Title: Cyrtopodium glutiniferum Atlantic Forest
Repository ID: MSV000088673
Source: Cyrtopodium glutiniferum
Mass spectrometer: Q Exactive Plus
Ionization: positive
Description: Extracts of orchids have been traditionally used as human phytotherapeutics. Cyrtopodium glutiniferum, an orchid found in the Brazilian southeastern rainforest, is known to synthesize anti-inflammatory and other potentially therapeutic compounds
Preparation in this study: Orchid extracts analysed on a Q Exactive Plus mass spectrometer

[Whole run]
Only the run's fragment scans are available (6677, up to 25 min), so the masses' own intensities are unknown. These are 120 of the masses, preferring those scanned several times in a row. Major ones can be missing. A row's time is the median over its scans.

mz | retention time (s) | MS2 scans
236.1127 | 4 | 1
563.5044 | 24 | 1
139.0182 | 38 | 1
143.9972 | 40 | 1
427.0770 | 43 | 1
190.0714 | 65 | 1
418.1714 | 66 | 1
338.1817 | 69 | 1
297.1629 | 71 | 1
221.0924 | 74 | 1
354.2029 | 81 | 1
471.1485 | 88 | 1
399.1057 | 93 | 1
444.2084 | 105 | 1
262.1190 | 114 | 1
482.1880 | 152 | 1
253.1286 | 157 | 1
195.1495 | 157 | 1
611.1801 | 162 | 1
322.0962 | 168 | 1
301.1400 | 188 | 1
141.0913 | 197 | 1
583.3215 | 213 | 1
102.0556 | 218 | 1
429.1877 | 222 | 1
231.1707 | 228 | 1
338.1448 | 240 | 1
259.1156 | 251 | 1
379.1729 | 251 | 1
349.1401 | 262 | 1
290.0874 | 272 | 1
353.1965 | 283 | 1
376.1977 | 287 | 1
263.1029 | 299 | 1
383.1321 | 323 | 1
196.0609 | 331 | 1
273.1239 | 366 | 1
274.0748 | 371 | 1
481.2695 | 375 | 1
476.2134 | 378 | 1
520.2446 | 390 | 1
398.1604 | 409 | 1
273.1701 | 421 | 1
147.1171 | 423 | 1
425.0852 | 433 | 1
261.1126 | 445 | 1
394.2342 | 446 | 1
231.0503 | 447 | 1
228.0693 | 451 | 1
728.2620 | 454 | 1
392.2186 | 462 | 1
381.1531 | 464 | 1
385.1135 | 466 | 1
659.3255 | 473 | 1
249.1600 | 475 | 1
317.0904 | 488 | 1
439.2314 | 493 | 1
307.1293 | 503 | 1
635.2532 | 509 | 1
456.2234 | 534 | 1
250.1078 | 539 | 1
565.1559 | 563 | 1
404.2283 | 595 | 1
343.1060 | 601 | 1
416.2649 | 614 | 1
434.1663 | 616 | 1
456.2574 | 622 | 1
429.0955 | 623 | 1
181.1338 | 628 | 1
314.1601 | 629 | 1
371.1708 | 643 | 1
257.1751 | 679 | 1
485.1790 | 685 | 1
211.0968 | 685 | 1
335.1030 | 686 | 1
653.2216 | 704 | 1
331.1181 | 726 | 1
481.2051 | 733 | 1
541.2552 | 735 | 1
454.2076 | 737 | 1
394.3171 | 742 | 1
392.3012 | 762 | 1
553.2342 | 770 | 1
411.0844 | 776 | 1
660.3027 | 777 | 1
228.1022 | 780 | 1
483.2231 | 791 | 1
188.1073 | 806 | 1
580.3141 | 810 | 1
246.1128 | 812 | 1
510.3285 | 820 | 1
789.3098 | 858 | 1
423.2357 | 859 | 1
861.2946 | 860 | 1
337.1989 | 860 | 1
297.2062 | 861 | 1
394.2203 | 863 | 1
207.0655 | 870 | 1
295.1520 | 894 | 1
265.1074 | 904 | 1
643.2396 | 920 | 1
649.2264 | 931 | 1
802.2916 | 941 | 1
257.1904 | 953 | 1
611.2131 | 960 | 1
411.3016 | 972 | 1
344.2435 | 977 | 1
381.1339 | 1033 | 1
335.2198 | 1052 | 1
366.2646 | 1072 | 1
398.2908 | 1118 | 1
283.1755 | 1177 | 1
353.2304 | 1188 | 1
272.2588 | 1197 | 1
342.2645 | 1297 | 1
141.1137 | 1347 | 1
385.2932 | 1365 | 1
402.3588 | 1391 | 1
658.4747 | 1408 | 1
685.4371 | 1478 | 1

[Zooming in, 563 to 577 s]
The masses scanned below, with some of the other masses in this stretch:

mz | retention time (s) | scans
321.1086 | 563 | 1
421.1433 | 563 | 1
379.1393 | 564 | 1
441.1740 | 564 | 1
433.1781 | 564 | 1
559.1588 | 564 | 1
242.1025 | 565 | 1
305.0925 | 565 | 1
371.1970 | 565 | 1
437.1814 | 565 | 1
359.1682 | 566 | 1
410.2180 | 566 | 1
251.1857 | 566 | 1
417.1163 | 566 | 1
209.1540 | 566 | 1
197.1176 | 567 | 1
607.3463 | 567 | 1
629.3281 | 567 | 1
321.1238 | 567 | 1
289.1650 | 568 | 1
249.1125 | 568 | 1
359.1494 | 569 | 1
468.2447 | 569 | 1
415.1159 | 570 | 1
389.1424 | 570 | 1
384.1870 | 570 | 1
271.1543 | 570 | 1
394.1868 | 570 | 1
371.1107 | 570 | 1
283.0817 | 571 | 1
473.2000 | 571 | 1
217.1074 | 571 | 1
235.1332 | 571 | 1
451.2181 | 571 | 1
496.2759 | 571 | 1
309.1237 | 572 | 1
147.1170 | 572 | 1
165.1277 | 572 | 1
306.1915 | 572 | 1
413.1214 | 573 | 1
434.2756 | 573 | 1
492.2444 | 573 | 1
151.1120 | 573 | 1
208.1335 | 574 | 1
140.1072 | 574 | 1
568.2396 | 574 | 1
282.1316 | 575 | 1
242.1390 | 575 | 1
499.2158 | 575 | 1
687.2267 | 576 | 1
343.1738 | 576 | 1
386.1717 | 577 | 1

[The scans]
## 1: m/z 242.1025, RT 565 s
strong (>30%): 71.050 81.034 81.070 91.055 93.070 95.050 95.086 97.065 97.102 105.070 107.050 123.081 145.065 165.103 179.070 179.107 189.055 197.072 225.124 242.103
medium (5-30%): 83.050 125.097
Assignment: Ion formula C11H16NO5+; adduct and structure open. Confidence 1.00.
Fragment ions: 71.050 C4H7O+ | 81.034 C5H5O+ | 81.070 C6H9+ | 83.050 C5H7O+ | 91.055 C7H7+ | 93.070 C7H9+ | 95.050 C6H7O+ | 95.086 C7H11+ | 97.065 C6H9O+ | 97.102 C7H13+ | 105.070 C8H9+ | 107.050 C7H7O+ | 123.081 C8H11O+ | 125.097 C8H13O+ | 145.065 C10H9O+ | 179.070 C10H11O3+ loss of CH5NO2 | 189.055 C11H9O3+ loss of 2 H2O + NH3 | 242.103 precursor

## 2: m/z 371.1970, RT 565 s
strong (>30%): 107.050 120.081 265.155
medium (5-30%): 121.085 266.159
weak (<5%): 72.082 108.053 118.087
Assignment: C21H27N2O4+; most likely C21H26N2O4 as [M+H]+. No structure assigned. Confidence 1.00. Likely class: Carboxylic acids and derivatives.
Fragment ions: 72.082 C4H10N+ | 107.050 C7H7O+ | 120.081 C8H10N+ | 265.155 C14H21N2O3+

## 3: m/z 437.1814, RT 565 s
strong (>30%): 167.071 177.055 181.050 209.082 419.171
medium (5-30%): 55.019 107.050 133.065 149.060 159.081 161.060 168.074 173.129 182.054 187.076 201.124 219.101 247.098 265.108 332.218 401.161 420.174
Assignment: C22H29O9+; most likely C22H28O9 as [M+H]+. No structure assigned. Confidence 0.99.
Fragment ions: 55.019 C3H3O+ | 107.050 C7H7O+ | 133.065 C9H9O+ | 149.060 C9H9O2+ | 159.081 C11H11O+ | 161.060 C10H9O2+ | 167.071 C9H11O3+ | 177.055 C10H9O3+ | 181.050 C9H9O4+ | 187.076 C12H11O2+ | 209.082 C11H13O4+ | 247.098 C14H15O4+ | 265.108 C14H17O5+ | 401.161 C22H25O7+ loss of 2 H2O
Candidates for C22H28O9 [M+H]+, with the chance of each: 14% COc1cc(CC(CO)C(CO)C(=O)c2cc(OC)c(O)c(OC)c2)cc(OC)c1O (in silico) | 6% COc1cc(C2OC(c3cc(OC)c(O)c(OC)c3)C(CO)C2CO)cc(OC)c1O | 80% not listed

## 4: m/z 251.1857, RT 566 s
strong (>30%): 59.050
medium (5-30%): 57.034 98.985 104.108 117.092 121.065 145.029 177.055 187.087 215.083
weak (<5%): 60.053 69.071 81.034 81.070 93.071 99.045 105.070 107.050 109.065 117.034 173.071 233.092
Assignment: C12H27O5+; most likely C12H26O5 as [M+H]+. No structure assigned. Confidence 0.92.
Fragment ions: 57.034 C3H5O+ | 59.050 C3H7O+ | 93.071 C7H9+ | 99.045 C5H7O2+ | 107.050 C7H7O+ | 117.092 C6H13O2+ | 121.065 C8H9O+
Candidates for C12H26O5 [M+H]+, with the chance of each: 48% Tetrapropylene glycol, CC(O)COC(C)COC(C)COC(C)CO | 5% CC(O)COCC(C)OC(C)COCC(C)O | 4% 1-[2-[2-(2-hydroxypropoxy)propoxy]propoxy]propan-2-ol, CC(O)COCC(C)OCC(C)OCC(C)O | 4% CC(O)COC(C)COCC(C)OCC(C)O | 39% not listed

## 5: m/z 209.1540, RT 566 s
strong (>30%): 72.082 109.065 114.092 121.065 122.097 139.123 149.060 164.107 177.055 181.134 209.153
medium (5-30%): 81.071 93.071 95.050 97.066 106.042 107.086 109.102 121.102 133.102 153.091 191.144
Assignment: C13H21O2+; most likely C13H20O2 as [M+H]+. No structure assigned. Confidence 0.78.
Fragment ions: 81.071 C6H9+ | 93.071 C7H9+ | 95.050 C6H7O+ | 97.066 C6H9O+ | 106.042 C7H6O+• | 107.086 C8H11+ | 109.065 C7H9O+ | 109.102 C8H13+ | 121.065 C8H9O+ loss of C5H12O | 121.102 C9H13+ loss of C4H8O2 | 133.102 C10H13+ loss of C3H8O2 | 153.091 C9H13O2+ loss of C4H8 | 191.144 C13H19O+ loss of H2O | 209.153 precursor

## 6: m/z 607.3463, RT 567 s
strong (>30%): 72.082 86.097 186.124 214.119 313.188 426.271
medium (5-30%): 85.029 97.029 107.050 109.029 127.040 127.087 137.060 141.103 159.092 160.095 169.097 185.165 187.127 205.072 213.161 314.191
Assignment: C29H47N6O8+; most likely C29H46N6O8 as [M+H]+. No structure assigned. Confidence 0.99.
Fragment ions: 72.082 C4H10N+ | 85.029 C4H5O2+ | 86.097 C5H12N+ | 97.029 C5H5O2+ | 107.050 C7H7O+ | 109.029 C6H5O2+ | 127.040 C6H7O3+ | 127.087 C6H11N2O+ | 137.060 C8H9O2+ | 141.103 C7H13N2O+ | 159.092 C10H11N2+ | 169.097 C8H13N2O2+ | 185.165 C10H21N2O+ | 186.124 C8H16N3O2+ | 205.072 C8H13O6+ | 213.161 C11H21N2O2+ | 214.119 C9H16N3O3+

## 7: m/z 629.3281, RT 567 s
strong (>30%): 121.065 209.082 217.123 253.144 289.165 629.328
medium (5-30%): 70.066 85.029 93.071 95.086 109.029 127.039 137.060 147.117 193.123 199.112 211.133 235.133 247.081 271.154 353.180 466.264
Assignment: Elutes with scan 6, and the two masses fit one molecule, C29H46N6O8, as [M+H]+ there and [M+Na]+ here. So this ion is probably C29H46N6NaO8+.
Fragment ions: 70.066 C4H8N+ | 85.029 C4H5O2+ | 93.071 C7H9+ | 95.086 C7H11+ | 109.029 C6H5O2+ | 121.065 C8H9O+ | 127.039 C6H7O3+ | 137.060 C8H9O2+ | 147.117 C11H15+ | 193.123 C12H17O2+ | 199.112 C14H15O+ | 211.133 C12H19O3+ | 217.123 C14H17O2+ | 235.133 C12H17N3O2+• | 247.081 C9H12N4NaO3+ | 271.154 C13H20N4NaO+ | 629.328 precursor

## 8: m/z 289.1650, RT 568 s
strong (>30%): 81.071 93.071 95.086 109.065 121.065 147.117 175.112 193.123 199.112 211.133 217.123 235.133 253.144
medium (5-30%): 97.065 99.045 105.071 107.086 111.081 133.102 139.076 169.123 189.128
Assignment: C14H25O6+; most likely C14H24O6 as [M+H]+. No structure assigned. Confidence 0.99.
Fragment ions: 81.071 C6H9+ | 93.071 C7H9+ | 95.086 C7H11+ | 97.065 C6H9O+ | 99.045 C5H7O2+ | 105.071 C8H9+ | 107.086 C8H11+ | 109.065 C7H9O+ | 111.081 C7H11O+ | 121.065 C8H9O+ | 133.102 C10H13+ | 139.076 C8H11O2+ | 147.117 C11H15+ | 169.123 C10H17O2+ | 175.112 C12H15O+ | 189.128 C13H17O+ | 193.123 C12H17O2+ | 199.112 C14H15O+ | 211.133 C12H19O3+ loss of C2H6O3 | 217.123 C14H17O2+ | 235.133 C14H19O3+ loss of 3 H2O | 253.144 C14H21O4+ loss of 2 H2O
Candidates for C14H24O6 [M+H]+, with the chance of each: 27% 3,10-dihydroxy-4,9-dimethyldodec-6-enedioic acid, CC(CC=CCC(C)C(O)CC(=O)O)C(O)CC(=O)O | 73% not listed

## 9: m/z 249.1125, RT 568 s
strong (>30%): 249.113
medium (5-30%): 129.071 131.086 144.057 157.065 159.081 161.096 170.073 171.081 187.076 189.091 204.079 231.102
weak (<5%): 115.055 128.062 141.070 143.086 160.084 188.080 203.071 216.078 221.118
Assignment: Ion formula C14H17O4+; adduct and structure open. Confidence 1.00.
Fragment ions: 115.055 C9H7+ | 128.062 C10H8+• | 129.071 C10H9+ | 131.086 C10H11+ | 141.070 C11H9+ | 143.086 C11H11+ | 144.057 C10H8O+• | 157.065 C11H9O+ loss of C3H8O3 | 159.081 C11H11O+ loss of C3H6O3 | 161.096 C11H13O+ loss of C3H4O3 | 170.073 C12H10O+• | 171.081 C12H11O+ loss of C2H6O3 | 187.076 C12H11O2+ loss of C2H6O2 | 189.091 C12H13O2+ loss of C2H4O2 | 203.071 C12H11O3+ loss of C2H6O | 204.079 C12H12O3+• | 216.078 C13H12O3+• | 221.118 C13H17O3+ loss of CO | 231.102 C14H15O3+ loss of H2O | 249.113 precursor

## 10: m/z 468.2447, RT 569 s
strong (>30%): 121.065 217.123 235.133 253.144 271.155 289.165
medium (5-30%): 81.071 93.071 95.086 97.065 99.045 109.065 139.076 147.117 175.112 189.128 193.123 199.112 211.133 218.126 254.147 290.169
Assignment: C20H38NO11+; most likely C20H34O11 as [M+NH4]+. No structure assigned. Confidence 0.98.
Fragment ions: 81.071 C6H9+ | 93.071 C7H9+ | 95.086 C7H11+ | 97.065 C6H9O+ | 99.045 C5H7O2+ | 109.065 C7H9O+ | 121.065 C8H9O+ | 139.076 C8H11O2+ | 147.117 C11H15+ | 175.112 C12H15O+ | 189.128 C13H17O+ | 193.123 C12H17O2+ | 199.112 C14H15O+ | 211.133 C12H19O3+ | 217.123 C14H17O2+ | 235.133 C14H19O3+ | 253.144 C14H21O4+ | 271.155 C14H23O5+ | 289.165 C14H25O6+

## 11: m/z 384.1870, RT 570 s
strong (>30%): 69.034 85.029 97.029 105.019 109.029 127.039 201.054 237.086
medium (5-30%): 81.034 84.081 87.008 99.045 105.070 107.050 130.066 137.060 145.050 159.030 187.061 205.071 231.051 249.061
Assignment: Ion formula C15H30NO10+; adduct and structure open. Confidence 1.00. Likely class: Organooxygen compounds.
Fragment ions: 69.034 C4H5O+ | 81.034 C5H5O+ | 85.029 C4H5O2+ | 87.008 C3H3O3+ | 97.029 C5H5O2+ | 99.045 C5H7O2+ | 105.019 C3H5O4+ | 105.070 C8H9+ | 107.050 C7H7O+ | 109.029 C6H5O2+ | 127.039 C6H7O3+ | 137.060 C8H9O2+ | 145.050 C6H9O4+ | 159.030 C6H7O5+ | 187.061 C8H11O5+

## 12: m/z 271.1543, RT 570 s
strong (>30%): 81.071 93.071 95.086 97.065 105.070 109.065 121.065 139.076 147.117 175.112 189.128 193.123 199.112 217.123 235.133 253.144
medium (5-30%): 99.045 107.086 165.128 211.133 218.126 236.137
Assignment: Ion formula C14H23O5+; adduct and structure open. Confidence 0.99.
Fragment ions: 81.071 C6H9+ | 93.071 C7H9+ | 95.086 C7H11+ | 97.065 C6H9O+ | 99.045 C5H7O2+ | 105.070 C8H9+ | 107.086 C8H11+ | 109.065 C7H9O+ | 121.065 C8H9O+ | 139.076 C8H11O2+ | 147.117 C11H15+ | 165.128 C11H17O+ | 175.112 C12H15O+ | 189.128 C13H17O+ | 193.123 C12H17O2+ loss of C2H6O3 | 199.112 C14H15O+ | 211.133 C12H19O3+ loss of C2H4O2 | 217.123 C14H17O2+ loss of 3 H2O | 235.133 C14H19O3+ loss of 2 H2O | 253.144 C14H21O4+ loss of H2O

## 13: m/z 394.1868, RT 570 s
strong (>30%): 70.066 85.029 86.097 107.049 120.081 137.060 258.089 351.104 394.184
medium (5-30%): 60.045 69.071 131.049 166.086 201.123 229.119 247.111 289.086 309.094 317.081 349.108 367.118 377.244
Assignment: Ion formula C20H28NO7+; adduct and structure open. This scan alone may not settle the call. Confidence 0.98.
Fragment ions: 69.071 C5H9+ | 85.029 C4H5O2+ | 107.049 C7H7O+ | 131.049 C9H7O+ | 137.060 C8H9O2+ | 394.184 precursor

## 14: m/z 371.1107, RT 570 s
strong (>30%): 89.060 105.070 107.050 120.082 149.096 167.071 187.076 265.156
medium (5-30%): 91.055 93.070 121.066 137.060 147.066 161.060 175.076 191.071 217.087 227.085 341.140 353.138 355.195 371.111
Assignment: Probably not a sample metabolite as such: calcium adduct ion, CaC12H24N2O7Na+. Confidence 0.51.

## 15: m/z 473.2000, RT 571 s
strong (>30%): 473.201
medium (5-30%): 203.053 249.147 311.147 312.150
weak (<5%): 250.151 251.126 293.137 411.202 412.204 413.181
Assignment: Comes out with scan 10, and together they fit one molecule, C20H34O11, as [M+NH4]+ there and [M+Na]+ here. The ion is then C20H34NaO11+.
Fragment ions: 203.053 C6H12NaO6+ | 249.147 C13H22NaO3+ | 293.137 C14H22NaO5+ | 311.147 C14H24NaO6+ | 411.202 C19H32NaO8+ loss of CH2O3 | 473.201 precursor

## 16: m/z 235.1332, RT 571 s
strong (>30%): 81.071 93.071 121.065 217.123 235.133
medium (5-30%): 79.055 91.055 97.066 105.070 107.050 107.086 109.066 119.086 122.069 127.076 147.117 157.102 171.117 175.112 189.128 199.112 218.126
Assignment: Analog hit: Rupestonic acid | C=C(C(=O)O)C1CCC(C)C2CC(=O)C(C)=C2C1 | [M+H]+ | delta -14.0157 | -CH2. Likely C14H18O3, observed as [M+H]+. The link is tentative.
Fragment ions: 79.055 C6H7+ | 81.071 C6H9+ | 91.055 C7H7+ | 93.071 C7H9+ | 97.066 C6H9O+ | 105.070 C8H9+ | 107.050 C7H7O+ | 107.086 C8H11+ | 109.066 C7H9O+ | 119.086 C9H11+ | 121.065 C8H9O+ | 147.117 C11H15+ loss of C3H4O3 | 157.102 C12H13+ loss of C2H6O3 | 171.117 C13H15+ loss of CH2O2 + H2O | 175.112 C12H15O+ loss of C2H4O2 | 189.128 C13H17O+ loss of CH2O2 | 199.112 C14H15O+ loss of 2 H2O | 217.123 C14H17O2+ loss of H2O | 235.133 precursor

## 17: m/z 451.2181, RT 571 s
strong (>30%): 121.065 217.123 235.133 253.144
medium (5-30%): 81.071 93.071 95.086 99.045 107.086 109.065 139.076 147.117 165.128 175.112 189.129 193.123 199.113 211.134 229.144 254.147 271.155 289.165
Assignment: Appears at about the same time as scan 10, and the two masses fit one molecule, C20H34O11, as [M+NH4]+ there and [M+H]+ here. So this ion is probably C20H35O11+.
Fragment ions: 81.071 C6H9+ | 93.071 C7H9+ | 95.086 C7H11+ | 99.045 C5H7O2+ | 107.086 C8H11+ | 109.065 C7H9O+ | 121.065 C8H9O+ | 139.076 C8H11O2+ | 147.117 C11H15+ | 165.128 C11H17O+ | 175.112 C12H15O+ | 189.129 C13H17O+ | 193.123 C12H17O2+ | 199.113 C14H15O+ | 211.134 C12H19O3+ | 217.123 C14H17O2+ | 229.144 C12H21O4+ | 235.133 C14H19O3+ | 253.144 C14H21O4+ | 271.155 C14H23O5+ | 289.165 C14H25O6+
Candidates for C20H34O11 [M+H]+, with the chance of each: 24% CC(CC=CCC(C)C(CC(=O)O)OC1OC(CO)C(O)C(O)C1O)C(O)CC(=O)O | 76% not listed

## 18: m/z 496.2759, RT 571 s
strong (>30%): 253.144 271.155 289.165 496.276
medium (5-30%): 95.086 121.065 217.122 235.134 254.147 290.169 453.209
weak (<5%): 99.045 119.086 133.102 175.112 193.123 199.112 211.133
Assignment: C22H42NO11+; most likely C22H38O11 as [M+NH4]+. No structure assigned. Confidence 0.77.
Fragment ions: 95.086 C7H11+ | 121.065 C8H9O+ | 211.133 C12H19O3+ | 235.134 C14H19O3+ | 253.144 C14H21O4+ | 271.155 C14H23O5+ | 289.165 C14H25O6+ | 496.276 precursor

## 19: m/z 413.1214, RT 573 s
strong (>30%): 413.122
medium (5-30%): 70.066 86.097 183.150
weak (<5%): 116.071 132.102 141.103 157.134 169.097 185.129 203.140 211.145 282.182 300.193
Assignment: Low-mass fragments fit 141.103 C7H13N2O+, 86.097 C5H12N+, 70.066 C4H8N+. No confident formula. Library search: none.

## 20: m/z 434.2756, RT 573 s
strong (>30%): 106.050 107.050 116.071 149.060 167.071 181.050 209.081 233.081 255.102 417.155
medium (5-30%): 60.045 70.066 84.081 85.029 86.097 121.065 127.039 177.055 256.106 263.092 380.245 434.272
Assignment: C21H40NO8+; most likely C21H39NO8 as [M+H]+. No structure assigned. This scan alone may not settle the call. Confidence 0.87.
Fragment ions: 60.045 C2H6NO+ | 70.066 C4H8N+ | 84.081 C5H10N+ | 85.029 C4H5O2+ | 86.097 C5H12N+ | 106.050 C3H8NO3+ | 107.050 C7H7O+ | 116.071 C5H10NO2+ | 121.065 C8H9O+ | 127.039 C6H7O3+ | 149.060 C9H9O2+ | 167.071 C9H11O3+ | 177.055 C10H9O3+ | 181.050 C9H9O4+ | 209.081 C11H13O4+ | 233.081 C13H13O4+ | 380.245 C21H34NO5+ loss of 3 H2O

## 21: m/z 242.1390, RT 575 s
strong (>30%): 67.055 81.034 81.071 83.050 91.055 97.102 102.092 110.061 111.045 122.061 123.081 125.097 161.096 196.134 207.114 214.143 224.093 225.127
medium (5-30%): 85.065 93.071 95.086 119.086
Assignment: Ion formula C12H20NO4+; adduct and structure open. Confidence 0.99.
Fragment ions: 67.055 C5H7+ | 81.034 C5H5O+ | 81.071 C6H9+ | 83.050 C5H7O+ | 85.065 C5H9O+ | 91.055 C7H7+ | 93.071 C7H9+ | 95.086 C7H11+ | 97.102 C7H13+ | 102.092 C5H12NO+ | 110.061 C6H8NO+ | 111.045 C6H7O2+ | 119.086 C9H11+ | 122.061 C7H8NO+ | 123.081 C8H11O+ | 125.097 C8H13O+ | 161.096 C11H13O+ | 196.134 C11H18NO2+ loss of CH2O2

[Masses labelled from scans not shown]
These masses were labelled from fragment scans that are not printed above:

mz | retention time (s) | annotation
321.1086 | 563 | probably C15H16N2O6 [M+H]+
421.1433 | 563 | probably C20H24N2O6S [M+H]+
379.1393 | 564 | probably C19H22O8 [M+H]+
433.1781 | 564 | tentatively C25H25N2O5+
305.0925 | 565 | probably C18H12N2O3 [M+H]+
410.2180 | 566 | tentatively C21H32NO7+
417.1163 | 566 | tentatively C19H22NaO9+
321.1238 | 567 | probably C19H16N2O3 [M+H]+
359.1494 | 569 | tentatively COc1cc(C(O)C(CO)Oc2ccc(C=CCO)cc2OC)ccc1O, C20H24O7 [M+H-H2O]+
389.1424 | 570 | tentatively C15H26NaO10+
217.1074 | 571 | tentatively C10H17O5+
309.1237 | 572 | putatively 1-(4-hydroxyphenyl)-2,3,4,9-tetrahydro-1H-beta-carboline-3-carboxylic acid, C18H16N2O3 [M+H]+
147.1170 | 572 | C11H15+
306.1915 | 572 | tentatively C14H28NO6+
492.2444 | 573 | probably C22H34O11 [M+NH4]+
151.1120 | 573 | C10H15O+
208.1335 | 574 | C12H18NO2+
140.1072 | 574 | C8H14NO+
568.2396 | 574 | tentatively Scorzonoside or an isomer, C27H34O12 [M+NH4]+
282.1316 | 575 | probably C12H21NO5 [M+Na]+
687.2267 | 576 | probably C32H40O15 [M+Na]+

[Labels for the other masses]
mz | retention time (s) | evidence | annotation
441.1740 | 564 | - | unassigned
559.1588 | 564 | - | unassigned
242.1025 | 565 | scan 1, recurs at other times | C11H16NO5+ (perhaps background, or a peak's tail)
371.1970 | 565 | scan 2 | probably C21H26N2O4 [M+H]+
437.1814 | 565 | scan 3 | probably C22H28O9 [M+H]+
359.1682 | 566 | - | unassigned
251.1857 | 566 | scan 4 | probably C12H26O5 [M+H]+
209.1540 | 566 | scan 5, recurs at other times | probably C13H20O2 [M+H]+ (perhaps background, or a peak's tail)
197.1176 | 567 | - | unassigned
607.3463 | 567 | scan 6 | probably C29H46N6O8 [M+H]+
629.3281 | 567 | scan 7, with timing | probably [M+Na]+ of the molecule that gives 607.3463 (C29H46N6O8)
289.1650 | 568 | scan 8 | probably C14H24O6 [M+H]+
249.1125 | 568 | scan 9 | C14H17O4+
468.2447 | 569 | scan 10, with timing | probably [M+NH4]+ of the molecule that gives 451.2181 (C20H34O11)
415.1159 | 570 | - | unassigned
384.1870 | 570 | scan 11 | C15H30NO10+
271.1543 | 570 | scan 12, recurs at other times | C14H23O5+ (perhaps background, or a peak's tail)
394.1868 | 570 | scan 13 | probably C20H28NO7+
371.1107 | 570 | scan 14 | probably a calcium adduct ion
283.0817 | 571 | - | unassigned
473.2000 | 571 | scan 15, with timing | probably [M+Na]+ of the molecule that gives 451.2181 (C20H34O11)
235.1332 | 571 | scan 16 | probably C14H18O3 [M+H]+
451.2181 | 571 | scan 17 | probably C20H34O11 [M+H]+
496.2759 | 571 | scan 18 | probably C22H38O11 [M+NH4]+
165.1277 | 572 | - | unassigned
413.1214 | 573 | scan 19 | unassigned
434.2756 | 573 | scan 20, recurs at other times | probably C21H39NO8 [M+H]+ (perhaps background, or a peak's tail)
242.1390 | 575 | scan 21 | C12H20NO4+
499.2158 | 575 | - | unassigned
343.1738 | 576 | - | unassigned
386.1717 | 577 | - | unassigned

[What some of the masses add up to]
- At 567 s, 2 masses probably come from one molecule, C29H46N6O8: 607.3463 [M+H]+ and 629.3281 [M+Na]+.
- At 571 s, 3 masses probably come from one molecule, C20H34O11: 451.2181 [M+H]+, 473.2000 [M+Na]+ and 468.2447 [M+NH4]+.